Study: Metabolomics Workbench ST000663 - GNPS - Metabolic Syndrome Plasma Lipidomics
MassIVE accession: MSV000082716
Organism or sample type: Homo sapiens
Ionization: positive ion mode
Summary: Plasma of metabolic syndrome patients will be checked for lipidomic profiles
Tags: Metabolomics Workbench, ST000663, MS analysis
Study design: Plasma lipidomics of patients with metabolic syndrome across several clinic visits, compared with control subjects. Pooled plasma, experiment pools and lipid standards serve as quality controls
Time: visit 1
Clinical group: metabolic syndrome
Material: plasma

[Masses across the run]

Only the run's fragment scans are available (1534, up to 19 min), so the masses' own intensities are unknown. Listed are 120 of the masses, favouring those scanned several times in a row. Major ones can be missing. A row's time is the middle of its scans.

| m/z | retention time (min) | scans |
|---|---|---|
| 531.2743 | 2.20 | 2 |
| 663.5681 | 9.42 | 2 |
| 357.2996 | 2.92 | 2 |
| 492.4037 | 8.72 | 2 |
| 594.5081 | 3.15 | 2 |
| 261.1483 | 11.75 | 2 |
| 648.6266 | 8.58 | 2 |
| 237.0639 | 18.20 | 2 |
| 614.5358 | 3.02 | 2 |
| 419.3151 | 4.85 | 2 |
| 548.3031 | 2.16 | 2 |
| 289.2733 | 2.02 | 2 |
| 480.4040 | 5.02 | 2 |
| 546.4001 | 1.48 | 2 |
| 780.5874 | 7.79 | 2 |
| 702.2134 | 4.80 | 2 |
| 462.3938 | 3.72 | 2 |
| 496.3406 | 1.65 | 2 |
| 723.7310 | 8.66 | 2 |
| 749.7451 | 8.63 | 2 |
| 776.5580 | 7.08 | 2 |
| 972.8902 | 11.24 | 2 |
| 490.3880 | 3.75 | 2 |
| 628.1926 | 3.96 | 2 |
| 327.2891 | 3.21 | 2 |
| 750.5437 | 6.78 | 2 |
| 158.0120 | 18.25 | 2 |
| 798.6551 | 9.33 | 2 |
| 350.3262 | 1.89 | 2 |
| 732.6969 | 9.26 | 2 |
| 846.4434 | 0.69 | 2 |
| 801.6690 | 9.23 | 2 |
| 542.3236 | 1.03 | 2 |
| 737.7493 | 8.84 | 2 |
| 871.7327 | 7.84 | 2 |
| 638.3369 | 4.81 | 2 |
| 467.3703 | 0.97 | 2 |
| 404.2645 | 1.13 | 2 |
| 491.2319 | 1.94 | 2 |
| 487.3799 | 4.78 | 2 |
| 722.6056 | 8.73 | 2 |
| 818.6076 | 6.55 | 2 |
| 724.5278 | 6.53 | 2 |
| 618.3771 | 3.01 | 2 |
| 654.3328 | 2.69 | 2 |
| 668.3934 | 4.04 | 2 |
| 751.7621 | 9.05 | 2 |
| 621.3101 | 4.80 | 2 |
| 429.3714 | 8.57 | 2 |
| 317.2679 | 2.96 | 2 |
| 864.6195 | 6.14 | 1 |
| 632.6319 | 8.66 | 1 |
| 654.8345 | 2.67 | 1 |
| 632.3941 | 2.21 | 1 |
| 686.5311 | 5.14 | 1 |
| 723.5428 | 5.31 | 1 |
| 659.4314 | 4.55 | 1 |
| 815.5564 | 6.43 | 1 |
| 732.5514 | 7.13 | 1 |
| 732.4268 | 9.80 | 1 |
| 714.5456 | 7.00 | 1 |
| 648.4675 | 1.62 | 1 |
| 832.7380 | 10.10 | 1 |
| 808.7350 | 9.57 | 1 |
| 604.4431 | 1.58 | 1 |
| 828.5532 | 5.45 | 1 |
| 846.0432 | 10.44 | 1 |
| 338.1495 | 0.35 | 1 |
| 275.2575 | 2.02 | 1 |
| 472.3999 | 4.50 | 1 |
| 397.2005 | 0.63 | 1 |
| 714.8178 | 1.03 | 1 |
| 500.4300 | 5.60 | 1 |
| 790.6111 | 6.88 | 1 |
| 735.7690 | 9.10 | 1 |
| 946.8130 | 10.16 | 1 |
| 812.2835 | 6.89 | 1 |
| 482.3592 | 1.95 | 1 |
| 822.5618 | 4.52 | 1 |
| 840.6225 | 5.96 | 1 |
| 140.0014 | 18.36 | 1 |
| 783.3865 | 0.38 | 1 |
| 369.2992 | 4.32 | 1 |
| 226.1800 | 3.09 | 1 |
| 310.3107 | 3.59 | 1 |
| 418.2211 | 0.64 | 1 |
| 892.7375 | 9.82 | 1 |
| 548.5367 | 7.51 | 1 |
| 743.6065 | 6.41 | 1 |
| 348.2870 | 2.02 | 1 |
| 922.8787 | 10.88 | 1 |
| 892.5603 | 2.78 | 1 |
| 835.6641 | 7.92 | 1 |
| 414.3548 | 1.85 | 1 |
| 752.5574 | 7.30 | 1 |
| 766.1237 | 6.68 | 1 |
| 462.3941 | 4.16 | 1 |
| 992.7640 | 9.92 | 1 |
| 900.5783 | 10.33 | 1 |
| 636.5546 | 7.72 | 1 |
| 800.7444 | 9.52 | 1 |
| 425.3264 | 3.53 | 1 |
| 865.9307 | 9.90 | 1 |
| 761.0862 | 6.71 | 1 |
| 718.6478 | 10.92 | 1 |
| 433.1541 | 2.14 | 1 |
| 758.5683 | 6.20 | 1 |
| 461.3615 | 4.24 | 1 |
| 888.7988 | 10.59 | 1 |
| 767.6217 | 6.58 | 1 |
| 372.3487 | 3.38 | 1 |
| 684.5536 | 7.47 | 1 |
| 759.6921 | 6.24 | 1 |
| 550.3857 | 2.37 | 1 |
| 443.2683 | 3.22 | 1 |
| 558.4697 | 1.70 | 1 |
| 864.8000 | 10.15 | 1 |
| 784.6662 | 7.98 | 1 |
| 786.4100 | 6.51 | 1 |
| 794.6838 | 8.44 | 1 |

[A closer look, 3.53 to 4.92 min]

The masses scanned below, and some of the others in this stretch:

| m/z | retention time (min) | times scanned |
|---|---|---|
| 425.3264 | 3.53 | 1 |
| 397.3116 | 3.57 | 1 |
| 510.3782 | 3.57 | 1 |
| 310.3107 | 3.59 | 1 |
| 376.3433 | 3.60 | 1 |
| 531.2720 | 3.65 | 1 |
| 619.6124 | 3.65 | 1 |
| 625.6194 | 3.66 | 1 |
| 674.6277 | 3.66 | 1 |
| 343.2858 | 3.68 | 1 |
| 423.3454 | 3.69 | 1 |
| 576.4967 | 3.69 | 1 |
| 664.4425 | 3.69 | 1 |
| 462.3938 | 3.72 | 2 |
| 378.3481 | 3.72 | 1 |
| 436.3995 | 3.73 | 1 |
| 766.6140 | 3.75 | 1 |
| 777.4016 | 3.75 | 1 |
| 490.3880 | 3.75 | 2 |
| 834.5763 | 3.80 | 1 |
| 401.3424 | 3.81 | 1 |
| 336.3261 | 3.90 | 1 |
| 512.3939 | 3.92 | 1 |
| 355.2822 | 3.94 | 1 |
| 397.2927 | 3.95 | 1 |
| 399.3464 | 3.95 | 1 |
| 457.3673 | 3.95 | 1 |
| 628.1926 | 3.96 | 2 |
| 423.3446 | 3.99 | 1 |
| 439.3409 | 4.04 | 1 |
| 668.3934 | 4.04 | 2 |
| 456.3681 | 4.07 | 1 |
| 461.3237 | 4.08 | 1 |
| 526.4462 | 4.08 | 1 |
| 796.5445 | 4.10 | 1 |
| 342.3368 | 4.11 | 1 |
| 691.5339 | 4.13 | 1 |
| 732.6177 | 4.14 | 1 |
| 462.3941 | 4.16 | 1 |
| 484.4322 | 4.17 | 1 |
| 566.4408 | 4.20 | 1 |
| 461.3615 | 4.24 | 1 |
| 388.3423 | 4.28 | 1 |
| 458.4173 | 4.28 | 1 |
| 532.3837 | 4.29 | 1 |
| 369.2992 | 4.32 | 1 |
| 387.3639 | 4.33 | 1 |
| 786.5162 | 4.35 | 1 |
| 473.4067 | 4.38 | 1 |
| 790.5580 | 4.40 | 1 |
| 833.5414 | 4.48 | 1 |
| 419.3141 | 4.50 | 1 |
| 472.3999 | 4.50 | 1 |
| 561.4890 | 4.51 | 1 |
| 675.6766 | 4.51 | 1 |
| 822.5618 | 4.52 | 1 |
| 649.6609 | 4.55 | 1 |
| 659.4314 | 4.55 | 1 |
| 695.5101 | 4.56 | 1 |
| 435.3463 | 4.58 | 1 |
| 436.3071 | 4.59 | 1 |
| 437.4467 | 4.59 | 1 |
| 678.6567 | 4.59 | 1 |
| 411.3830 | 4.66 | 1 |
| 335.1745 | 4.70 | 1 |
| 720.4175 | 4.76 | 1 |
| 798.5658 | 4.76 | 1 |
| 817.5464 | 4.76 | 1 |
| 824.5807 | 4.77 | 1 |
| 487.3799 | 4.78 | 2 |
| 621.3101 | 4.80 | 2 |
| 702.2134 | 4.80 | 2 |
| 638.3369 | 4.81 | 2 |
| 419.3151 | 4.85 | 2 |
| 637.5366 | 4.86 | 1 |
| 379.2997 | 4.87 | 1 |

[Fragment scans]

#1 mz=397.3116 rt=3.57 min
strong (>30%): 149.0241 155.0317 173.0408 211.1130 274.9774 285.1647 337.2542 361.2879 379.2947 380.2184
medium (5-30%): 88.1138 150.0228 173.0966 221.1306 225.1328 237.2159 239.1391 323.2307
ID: Unassigned.

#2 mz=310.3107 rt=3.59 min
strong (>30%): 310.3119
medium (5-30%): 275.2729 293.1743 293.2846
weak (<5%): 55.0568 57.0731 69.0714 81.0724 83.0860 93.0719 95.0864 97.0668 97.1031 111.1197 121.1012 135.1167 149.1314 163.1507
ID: Probably FA 20:1 amide, C20H39NO, as [M+H]+.
Assigned peaks:
  83.0860: C6H11+
  95.0864: C7H11+
  121.1012: C9H13+
  135.1167: C10H15+
  149.1314: C11H17+
  275.2729: C20H35+ (loss of H2O + NH3)
  293.2846: C20H37O+ (loss of NH3)
  310.3119: C20H40NO+ precursor

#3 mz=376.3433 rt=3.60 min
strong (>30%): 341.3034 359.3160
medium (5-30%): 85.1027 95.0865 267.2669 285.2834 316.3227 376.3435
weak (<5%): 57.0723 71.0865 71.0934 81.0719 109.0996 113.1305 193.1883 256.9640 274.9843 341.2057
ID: Likely formula C21H42O4 ([M+NH4]+, ion C21H46NO4+). Likely class: Glycerolipids.
Assigned peaks:
  95.0865: C7H11+
  267.2669: C18H35O+
  316.3227: C19H42NO2+ (loss of C2H4O2)
  341.3034: C21H41O3+ (loss of H2O + NH3)
  359.3160: C21H43O4+ (loss of NH3)
  376.3435: C21H46NO4+ precursor

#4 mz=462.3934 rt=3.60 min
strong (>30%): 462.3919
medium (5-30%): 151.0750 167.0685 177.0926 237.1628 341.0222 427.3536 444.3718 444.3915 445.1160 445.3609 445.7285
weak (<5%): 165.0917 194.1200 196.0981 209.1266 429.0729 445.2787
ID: Best ion formula, uncertain: C29H52NO3+. A better scan would help confirm this.

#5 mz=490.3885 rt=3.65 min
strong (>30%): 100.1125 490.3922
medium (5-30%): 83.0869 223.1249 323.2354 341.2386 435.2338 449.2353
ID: Best ion formula, uncertain: C30H52NO4+.

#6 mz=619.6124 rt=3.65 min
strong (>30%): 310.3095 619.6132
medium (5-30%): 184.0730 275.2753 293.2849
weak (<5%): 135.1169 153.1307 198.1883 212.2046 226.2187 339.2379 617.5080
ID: Comes out with scan 2, and together they fit one molecule, C20H39NO, as [M+H]+ there and [2M+H]+ here. The ion is then C40H79N2O2+.
Assigned peaks:
  275.2753: C20H35+
  293.2849: C20H37O+
  310.3095: C20H40NO+
  619.6132: C40H79N2O2+ precursor

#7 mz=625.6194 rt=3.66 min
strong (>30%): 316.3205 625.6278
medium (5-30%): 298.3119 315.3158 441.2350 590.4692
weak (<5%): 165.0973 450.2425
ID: Formula candidates: C39H81N2O3+ 0.25.

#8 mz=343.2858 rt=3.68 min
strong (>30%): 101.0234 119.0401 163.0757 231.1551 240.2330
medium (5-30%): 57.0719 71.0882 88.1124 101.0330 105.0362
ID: Low-mass fragments fit 101.0234 C4H5O3+, 88.1124 C5H14N+.

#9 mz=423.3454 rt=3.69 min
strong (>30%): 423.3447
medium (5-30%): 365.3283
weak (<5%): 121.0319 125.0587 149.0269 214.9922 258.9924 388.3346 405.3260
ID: The ion is C24H48NaO4+. This ion alone may not settle the call.

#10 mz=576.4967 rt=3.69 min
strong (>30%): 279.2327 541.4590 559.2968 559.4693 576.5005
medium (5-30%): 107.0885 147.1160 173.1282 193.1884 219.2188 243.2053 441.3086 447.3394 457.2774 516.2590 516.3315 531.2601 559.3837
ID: Best ion formula, uncertain: C36H66NO4+.
Assigned peaks:
  147.1160: C11H15+
  279.2327: C18H31O2+
  541.4590: C36H61O3+ (loss of H2O + NH3)
  559.4693: C36H63O4+ (loss of NH3)
  576.5005: C36H66NO4+ precursor

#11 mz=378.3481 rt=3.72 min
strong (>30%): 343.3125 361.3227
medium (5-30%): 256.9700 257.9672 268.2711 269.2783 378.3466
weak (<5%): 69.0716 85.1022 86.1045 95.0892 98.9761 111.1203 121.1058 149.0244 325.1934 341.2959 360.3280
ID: Neutral losses: NH3 to 361.3227, H2O + NH3 to 343.3125. Formula candidates: C23H44N3O+ 0.91. If right, neutral C23H43N3O, [M+H]+. If C23H44N3O+: assigned ions: 361.3227 C23H41N2O+, 343.3125 C23H39N2+.

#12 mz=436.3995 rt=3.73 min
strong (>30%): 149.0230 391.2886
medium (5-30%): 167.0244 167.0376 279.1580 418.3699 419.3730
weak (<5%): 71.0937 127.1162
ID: Likely formula C24H50O5 ([M+NH4]+, ion C24H54NO5+).

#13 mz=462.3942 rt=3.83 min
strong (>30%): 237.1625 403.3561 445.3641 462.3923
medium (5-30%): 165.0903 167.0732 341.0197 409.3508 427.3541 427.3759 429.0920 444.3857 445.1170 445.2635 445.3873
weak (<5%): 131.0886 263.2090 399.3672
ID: Best ion formula, uncertain: C29H52NO3+. A better scan would help confirm this.
Assigned peaks:
  165.0903: C10H13O2+
  237.1625: C18H21+
  403.3561: C27H47O2+ (loss of C2H5NO)
  444.3857: C29H50NO2+ (loss of H2O)
  462.3923: C29H52NO3+ precursor

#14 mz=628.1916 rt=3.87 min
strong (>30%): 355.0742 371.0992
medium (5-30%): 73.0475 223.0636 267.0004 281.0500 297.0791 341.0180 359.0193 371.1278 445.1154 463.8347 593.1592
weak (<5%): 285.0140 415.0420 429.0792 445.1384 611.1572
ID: Likely siloxane background ion.

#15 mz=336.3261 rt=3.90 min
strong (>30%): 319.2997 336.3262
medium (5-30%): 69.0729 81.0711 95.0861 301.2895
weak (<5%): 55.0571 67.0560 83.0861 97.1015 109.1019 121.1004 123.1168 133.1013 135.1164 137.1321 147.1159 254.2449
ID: The ion is C22H42NO+.
Assigned peaks:
  81.0711: C6H9+
  83.0861: C6H11+
  95.0861: C7H11+
  97.1015: C7H13+
  109.1019: C8H13+
  121.1004: C9H13+
  123.1168: C9H15+
  133.1013: C10H13+
  135.1164: C10H15+
  137.1321: C10H17+
  147.1159: C11H15+
  301.2895: C22H37+ (loss of H2O + NH3)
  319.2997: C22H39O+ (loss of NH3)
  336.3262: C22H42NO+ precursor

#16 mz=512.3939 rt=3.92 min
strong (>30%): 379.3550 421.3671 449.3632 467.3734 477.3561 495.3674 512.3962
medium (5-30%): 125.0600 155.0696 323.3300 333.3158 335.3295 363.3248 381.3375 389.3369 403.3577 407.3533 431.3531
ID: Likely formula C29H50O6 ([M+NH4]+, ion C29H54NO6+).
Assigned peaks:
  125.0600: C7H9O2+
  155.0696: C8H11O3+
  323.3300: C22H43O+
  333.3158: C23H41O+
  335.3295: C23H43O+
  363.3248: C24H43O2+
  379.3550: C25H47O2+
  381.3375: C24H45O3+
  403.3577: C27H47O2+
  407.3533: C26H47O3+
  421.3671: C27H49O3+ (loss of C2H5NO3)
  431.3531: C28H47O3+
  449.3632: C28H49O4+ (loss of CH5NO2)
  467.3734: C28H51O5+ (loss of CH3NO)
  477.3561: C29H49O5+ (loss of H2O + NH3)
  495.3674: C29H51O6+ (loss of NH3)
  512.3962: C29H54NO6+ precursor

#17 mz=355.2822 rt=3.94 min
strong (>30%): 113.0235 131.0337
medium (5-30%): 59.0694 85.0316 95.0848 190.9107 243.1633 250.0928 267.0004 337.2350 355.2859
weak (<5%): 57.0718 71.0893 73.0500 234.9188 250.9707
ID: Best ion formula, uncertain: C21H39O4+. The call may need more than this one scan.
Assigned peaks:
  95.0848: C7H11+
  113.0235: C5H5O3+
  131.0337: C5H7O4+
  355.2859: C21H39O4+ precursor

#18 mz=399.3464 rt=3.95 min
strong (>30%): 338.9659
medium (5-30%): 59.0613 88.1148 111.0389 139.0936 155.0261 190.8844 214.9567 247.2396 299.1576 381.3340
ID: Likely formula C24H46O4 ([M+H]+, ion C24H47O4+).

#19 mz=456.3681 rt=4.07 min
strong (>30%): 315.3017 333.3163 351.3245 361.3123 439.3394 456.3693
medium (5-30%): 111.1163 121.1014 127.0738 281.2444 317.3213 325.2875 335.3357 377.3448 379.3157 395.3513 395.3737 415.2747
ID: Likely formula C26H46O5 ([M+NH4]+, ion C26H50NO5+).
Possible structures for C26H46O5 [M+NH4]+ (probability):
  CCCCCCCCCCCCCCCCCC=C1CC(CO)(COC(C)=O)OC1=O, p=0.46
  other, p=0.54
Assigned peaks:
  111.1163: C8H15+
  121.1014: C9H13+
  317.3213: C23H41+
  325.2875: C24H37+
  333.3163: C23H41O+
  351.3245: C23H43O2+
  361.3123: C24H41O2+
  395.3513: C25H47O3+ (loss of CH3NO2)
  439.3394: C26H47O5+ (loss of NH3)
  456.3693: C26H50NO5+ precursor

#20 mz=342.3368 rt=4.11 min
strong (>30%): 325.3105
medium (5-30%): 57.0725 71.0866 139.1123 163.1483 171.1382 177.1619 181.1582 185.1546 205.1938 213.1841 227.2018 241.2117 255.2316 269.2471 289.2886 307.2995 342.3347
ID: Best ion formula, uncertain: C21H44NO2+.
Possible structures for C21H40O2 [M+NH4]+ (probability):
  10-[(1R,2S)-2-octylcyclopropyl]decanoic acid, CCCCCCCCC1CC1CCCCCCCCCC(=O)O, p=0.19
  CCCCCCC1CC1CCCCCCCCCCCC(=O)O (in silico), p=0.07
  other, p=0.74
Assigned peaks:
  71.0866: C5H11+
  139.1123: C9H15O+
  163.1483: C12H19+
  171.1382: C10H19O2+
  181.1582: C12H21O+
  185.1546: C11H21O2+
  213.1841: C13H25O2+
  227.2018: C14H27O2+
  255.2316: C16H31O2+ (loss of C5H13N)
  269.2471: C17H33O2+ (loss of C4H11N)
  289.2886: C21H37+ (loss of 2 H2O + NH3)
  307.2995: C21H39O+ (loss of H2O + NH3)
  325.3105: C21H41O2+ (loss of NH3)
  342.3347: C21H44NO2+ precursor

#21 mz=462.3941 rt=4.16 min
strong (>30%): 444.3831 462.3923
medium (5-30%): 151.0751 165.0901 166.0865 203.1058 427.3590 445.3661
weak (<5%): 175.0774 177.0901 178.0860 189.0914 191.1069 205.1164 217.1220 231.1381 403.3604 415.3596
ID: Best ion formula, uncertain: C29H52NO3+.
Assigned peaks:
  151.0751: C9H11O2+
  165.0901: C10H13O2+
  166.0865: C9H12NO2+
  177.0901: C11H13O2+
  203.1058: C13H15O2+
  427.3590: C29H47O2+ (loss of H2O + NH3)
  444.3831: C29H50NO2+ (loss of H2O)
  445.3661: C29H49O3+ (loss of NH3)
  462.3923: C29H52NO3+ precursor

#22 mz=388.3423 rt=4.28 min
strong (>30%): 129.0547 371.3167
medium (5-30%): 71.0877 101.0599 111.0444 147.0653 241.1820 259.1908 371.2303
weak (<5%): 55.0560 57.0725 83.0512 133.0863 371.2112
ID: The ion is C22H46NO4+. Likely class: Fatty Acyls.
Assigned peaks:
  101.0599: C5H9O2+
  111.0444: C6H7O2+
  129.0547: C6H9O3+
  147.0653: C6H11O4+
  259.1908: C14H27O4+
  371.3167: C22H43O4+ (loss of NH3)

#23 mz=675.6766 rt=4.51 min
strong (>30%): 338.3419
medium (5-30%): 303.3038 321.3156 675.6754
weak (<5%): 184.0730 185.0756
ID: The ion is C44H87N2O2+. Likely class: Fatty Acyls.
Assigned peaks:
  303.3038: C22H39+
  321.3156: C22H41O+
  338.3419: C22H44NO+
  675.6754: C44H87N2O2+ precursor

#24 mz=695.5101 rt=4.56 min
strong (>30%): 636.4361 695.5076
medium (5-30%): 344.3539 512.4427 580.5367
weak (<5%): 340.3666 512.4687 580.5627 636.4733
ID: Lipid SM 32:2;O2 (C37H73N2O6P, [M+Na]+); chains and positions are not fixed.
Assigned peaks:
  344.3539: C21H46NO2+
  636.4361: C34H64NNaO6P+ (loss of C3H9N)
  695.5076: C37H73N2NaO6P+ precursor

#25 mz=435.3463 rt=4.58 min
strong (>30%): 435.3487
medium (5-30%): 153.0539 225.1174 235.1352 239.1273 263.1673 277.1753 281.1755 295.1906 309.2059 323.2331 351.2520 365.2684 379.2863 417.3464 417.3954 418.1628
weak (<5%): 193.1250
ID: Best ion formula, uncertain: C27H47O4+.

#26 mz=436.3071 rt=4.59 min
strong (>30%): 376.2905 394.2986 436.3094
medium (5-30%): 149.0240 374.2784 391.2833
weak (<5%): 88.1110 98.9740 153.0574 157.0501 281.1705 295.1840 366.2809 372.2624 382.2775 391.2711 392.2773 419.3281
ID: Neutral losses: C2H2O to 394.2986. Formula candidates: C22H46NO5S+ 0.22.

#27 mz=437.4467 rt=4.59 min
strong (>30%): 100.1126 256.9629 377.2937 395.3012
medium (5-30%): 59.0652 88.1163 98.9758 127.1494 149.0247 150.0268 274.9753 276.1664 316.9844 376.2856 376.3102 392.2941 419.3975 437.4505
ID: Best ion formula, uncertain: C28H57N2O+. A better scan would help confirm this.

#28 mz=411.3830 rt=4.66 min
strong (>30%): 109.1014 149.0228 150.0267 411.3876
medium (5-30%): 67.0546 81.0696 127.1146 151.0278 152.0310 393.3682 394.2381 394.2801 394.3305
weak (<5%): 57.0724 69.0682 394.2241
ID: Low-mass fragments fit 109.1014 C8H13+, 81.0696 C6H9+, 67.0546 C5H7+.

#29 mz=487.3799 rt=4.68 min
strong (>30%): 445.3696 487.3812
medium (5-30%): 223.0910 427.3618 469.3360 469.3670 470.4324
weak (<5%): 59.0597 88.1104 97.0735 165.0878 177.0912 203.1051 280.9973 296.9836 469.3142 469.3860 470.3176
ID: Best ion formula, uncertain: C31H51O4+. A better scan would help confirm this.
Assigned peaks:
  445.3696: C29H49O3+ (loss of C2H2O)
  469.3670: C31H49O3+ (loss of H2O)
  487.3812: C31H51O4+ precursor

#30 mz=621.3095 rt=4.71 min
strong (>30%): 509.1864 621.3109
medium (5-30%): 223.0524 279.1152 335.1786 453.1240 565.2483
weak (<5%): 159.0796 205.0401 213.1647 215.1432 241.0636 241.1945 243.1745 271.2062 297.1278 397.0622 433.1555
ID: Likely formula C33H50O7P2 ([M+H]+, ion C33H51O7P2+). Likely class: Benzene and substituted derivatives.
Assigned peaks:
  215.1432: C15H19O+
  223.0524: C11H12O3P+
  271.2062: C19H27O+
  397.0622: C17H19O7P2+
  433.1555: C19H31O7P2+
  453.1240: C21H27O7P2+
  509.1864: C25H35O7P2+
  565.2483: C29H43O7P2+ (loss of C4H8)
  621.3109: C33H51O7P2+ precursor

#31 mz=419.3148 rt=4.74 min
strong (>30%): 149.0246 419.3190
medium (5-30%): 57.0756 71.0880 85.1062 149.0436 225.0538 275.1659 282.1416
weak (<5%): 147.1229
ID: Likely formula C26H42O4 ([M+H]+, ion C26H43O4+). Likely class: Benzene and substituted derivatives.
Assigned peaks:
  149.0246: C8H5O3+
  275.1659: C17H23O3+
  419.3190: C26H43O4+ precursor

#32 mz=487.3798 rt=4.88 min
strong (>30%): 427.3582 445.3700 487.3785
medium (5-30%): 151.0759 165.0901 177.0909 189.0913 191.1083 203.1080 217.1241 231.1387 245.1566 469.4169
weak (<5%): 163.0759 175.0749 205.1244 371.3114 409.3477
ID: The ion is C31H51O4+. Likely class: Prenol lipids.
Assigned peaks:
  151.0759: C9H11O2+
  163.0759: C10H11O2+
  165.0901: C10H13O2+
  175.0749: C11H11O2+
  177.0909: C11H13O2+
  189.0913: C12H13O2+
  191.1083: C12H15O2+
  203.1080: C13H15O2+
  217.1241: C14H17O2+
  231.1387: C15H19O2+
  409.3477: C29H45O+ (loss of C2H6O3)
  427.3582: C29H47O2+ (loss of C2H4O2)
  445.3700: C29H49O3+ (loss of C2H2O)
  487.3785: C31H51O4+ precursor

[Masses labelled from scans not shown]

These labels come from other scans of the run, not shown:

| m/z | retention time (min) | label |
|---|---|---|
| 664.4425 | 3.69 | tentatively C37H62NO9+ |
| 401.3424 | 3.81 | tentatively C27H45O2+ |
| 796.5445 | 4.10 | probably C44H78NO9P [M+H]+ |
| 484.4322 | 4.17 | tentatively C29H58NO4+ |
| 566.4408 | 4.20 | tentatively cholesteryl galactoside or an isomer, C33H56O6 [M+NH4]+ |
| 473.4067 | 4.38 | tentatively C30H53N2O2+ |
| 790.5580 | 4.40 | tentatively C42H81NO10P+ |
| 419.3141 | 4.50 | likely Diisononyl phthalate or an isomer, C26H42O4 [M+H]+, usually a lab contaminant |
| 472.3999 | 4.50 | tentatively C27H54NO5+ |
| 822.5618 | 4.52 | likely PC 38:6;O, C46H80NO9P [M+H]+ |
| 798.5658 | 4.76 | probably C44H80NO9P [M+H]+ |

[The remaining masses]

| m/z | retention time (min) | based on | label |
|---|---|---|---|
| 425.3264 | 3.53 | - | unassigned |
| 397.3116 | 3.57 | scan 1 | unassigned |
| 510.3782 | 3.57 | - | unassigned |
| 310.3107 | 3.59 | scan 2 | likely FA 20:1 amide, C20H39NO [M+H]+ |
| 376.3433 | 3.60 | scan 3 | probably C21H42O4 [M+NH4]+ |
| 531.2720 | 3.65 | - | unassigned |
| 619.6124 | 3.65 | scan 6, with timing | probably [2M+H]+ of the molecule that gives 310.3107 (likely FA 20:1 amide) |
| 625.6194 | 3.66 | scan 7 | unassigned |
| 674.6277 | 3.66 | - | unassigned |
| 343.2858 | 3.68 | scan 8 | unassigned |
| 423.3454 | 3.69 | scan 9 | probably C24H48NaO4+ |
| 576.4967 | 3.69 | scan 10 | tentatively C36H66NO4+ |
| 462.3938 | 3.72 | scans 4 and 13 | tentatively C29H52NO3+ |
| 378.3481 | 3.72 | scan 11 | unassigned |
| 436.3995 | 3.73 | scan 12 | probably C24H50O5 [M+NH4]+ |
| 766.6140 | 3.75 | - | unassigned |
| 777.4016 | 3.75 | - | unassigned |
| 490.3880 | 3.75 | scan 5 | tentatively C30H52NO4+ |
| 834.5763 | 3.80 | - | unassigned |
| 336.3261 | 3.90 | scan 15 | C22H42NO+ |
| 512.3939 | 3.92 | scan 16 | probably C29H50O6 [M+NH4]+ |
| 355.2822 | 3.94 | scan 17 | tentatively C21H39O4+ |
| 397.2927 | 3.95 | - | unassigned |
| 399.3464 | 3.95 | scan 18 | probably C24H46O4 [M+H]+ |
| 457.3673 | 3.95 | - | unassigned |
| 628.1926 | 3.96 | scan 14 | probably a siloxane background ion |
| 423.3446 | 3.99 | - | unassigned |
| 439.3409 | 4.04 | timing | probably [M+H]+ of the molecule that gives 456.3681 (C26H46O5) |
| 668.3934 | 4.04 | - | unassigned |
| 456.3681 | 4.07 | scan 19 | probably C26H46O5 [M+NH4]+ |
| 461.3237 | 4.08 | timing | probably [M+Na]+ of the molecule that gives 456.3681 (C26H46O5) |
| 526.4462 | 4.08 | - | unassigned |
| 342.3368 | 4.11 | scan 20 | tentatively C21H44NO2+ |
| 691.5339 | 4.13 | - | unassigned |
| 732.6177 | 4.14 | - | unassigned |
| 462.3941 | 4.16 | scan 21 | tentatively C29H52NO3+ |
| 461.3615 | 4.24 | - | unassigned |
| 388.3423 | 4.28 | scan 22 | C22H46NO4+ |
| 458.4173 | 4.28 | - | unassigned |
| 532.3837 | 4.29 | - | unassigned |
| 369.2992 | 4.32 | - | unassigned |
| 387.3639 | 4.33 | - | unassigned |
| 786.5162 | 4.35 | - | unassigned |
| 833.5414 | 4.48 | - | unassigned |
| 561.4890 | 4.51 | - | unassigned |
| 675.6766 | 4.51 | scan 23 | C44H87N2O2+ |
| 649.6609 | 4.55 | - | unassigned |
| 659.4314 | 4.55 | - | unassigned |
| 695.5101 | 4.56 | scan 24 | SM 32:2;O2, C37H73N2O6P [M+Na]+ |
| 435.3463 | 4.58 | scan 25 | tentatively C27H47O4+ |
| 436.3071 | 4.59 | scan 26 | unassigned |
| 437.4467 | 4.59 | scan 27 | tentatively C28H57N2O+ |
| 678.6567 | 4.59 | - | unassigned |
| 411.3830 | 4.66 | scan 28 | unassigned |
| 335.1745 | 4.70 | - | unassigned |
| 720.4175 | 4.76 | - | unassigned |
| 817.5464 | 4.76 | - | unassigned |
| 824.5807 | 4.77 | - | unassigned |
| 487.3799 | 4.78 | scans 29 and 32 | tentatively C31H51O4+ |
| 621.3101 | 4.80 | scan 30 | probably C33H50O7P2 [M+H]+ |
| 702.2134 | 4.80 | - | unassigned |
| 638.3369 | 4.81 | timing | probably [M+NH4]+ of the molecule that gives 621.3101 (C33H50O7P2) |
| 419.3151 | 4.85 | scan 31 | probably C26H42O4 [M+H]+ |
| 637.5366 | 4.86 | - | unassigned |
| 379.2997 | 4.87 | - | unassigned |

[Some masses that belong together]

- At 3.59 min, 2 masses probably come from one molecule, likely FA 20:1 amide (C20H39NO): 310.3107 [M+H]+ and 619.6124 [2M+H]+.
- At 4.07 min, 3 masses probably come from one molecule, C26H46O5: 456.3681 [M+NH4]+, 439.3409 [M+H]+ and 461.3237 [M+Na]+.
- At 4.80 min, 2 masses probably come from one molecule, C33H50O7P2: 621.3101 [M+H]+ and 638.3369 [M+NH4]+.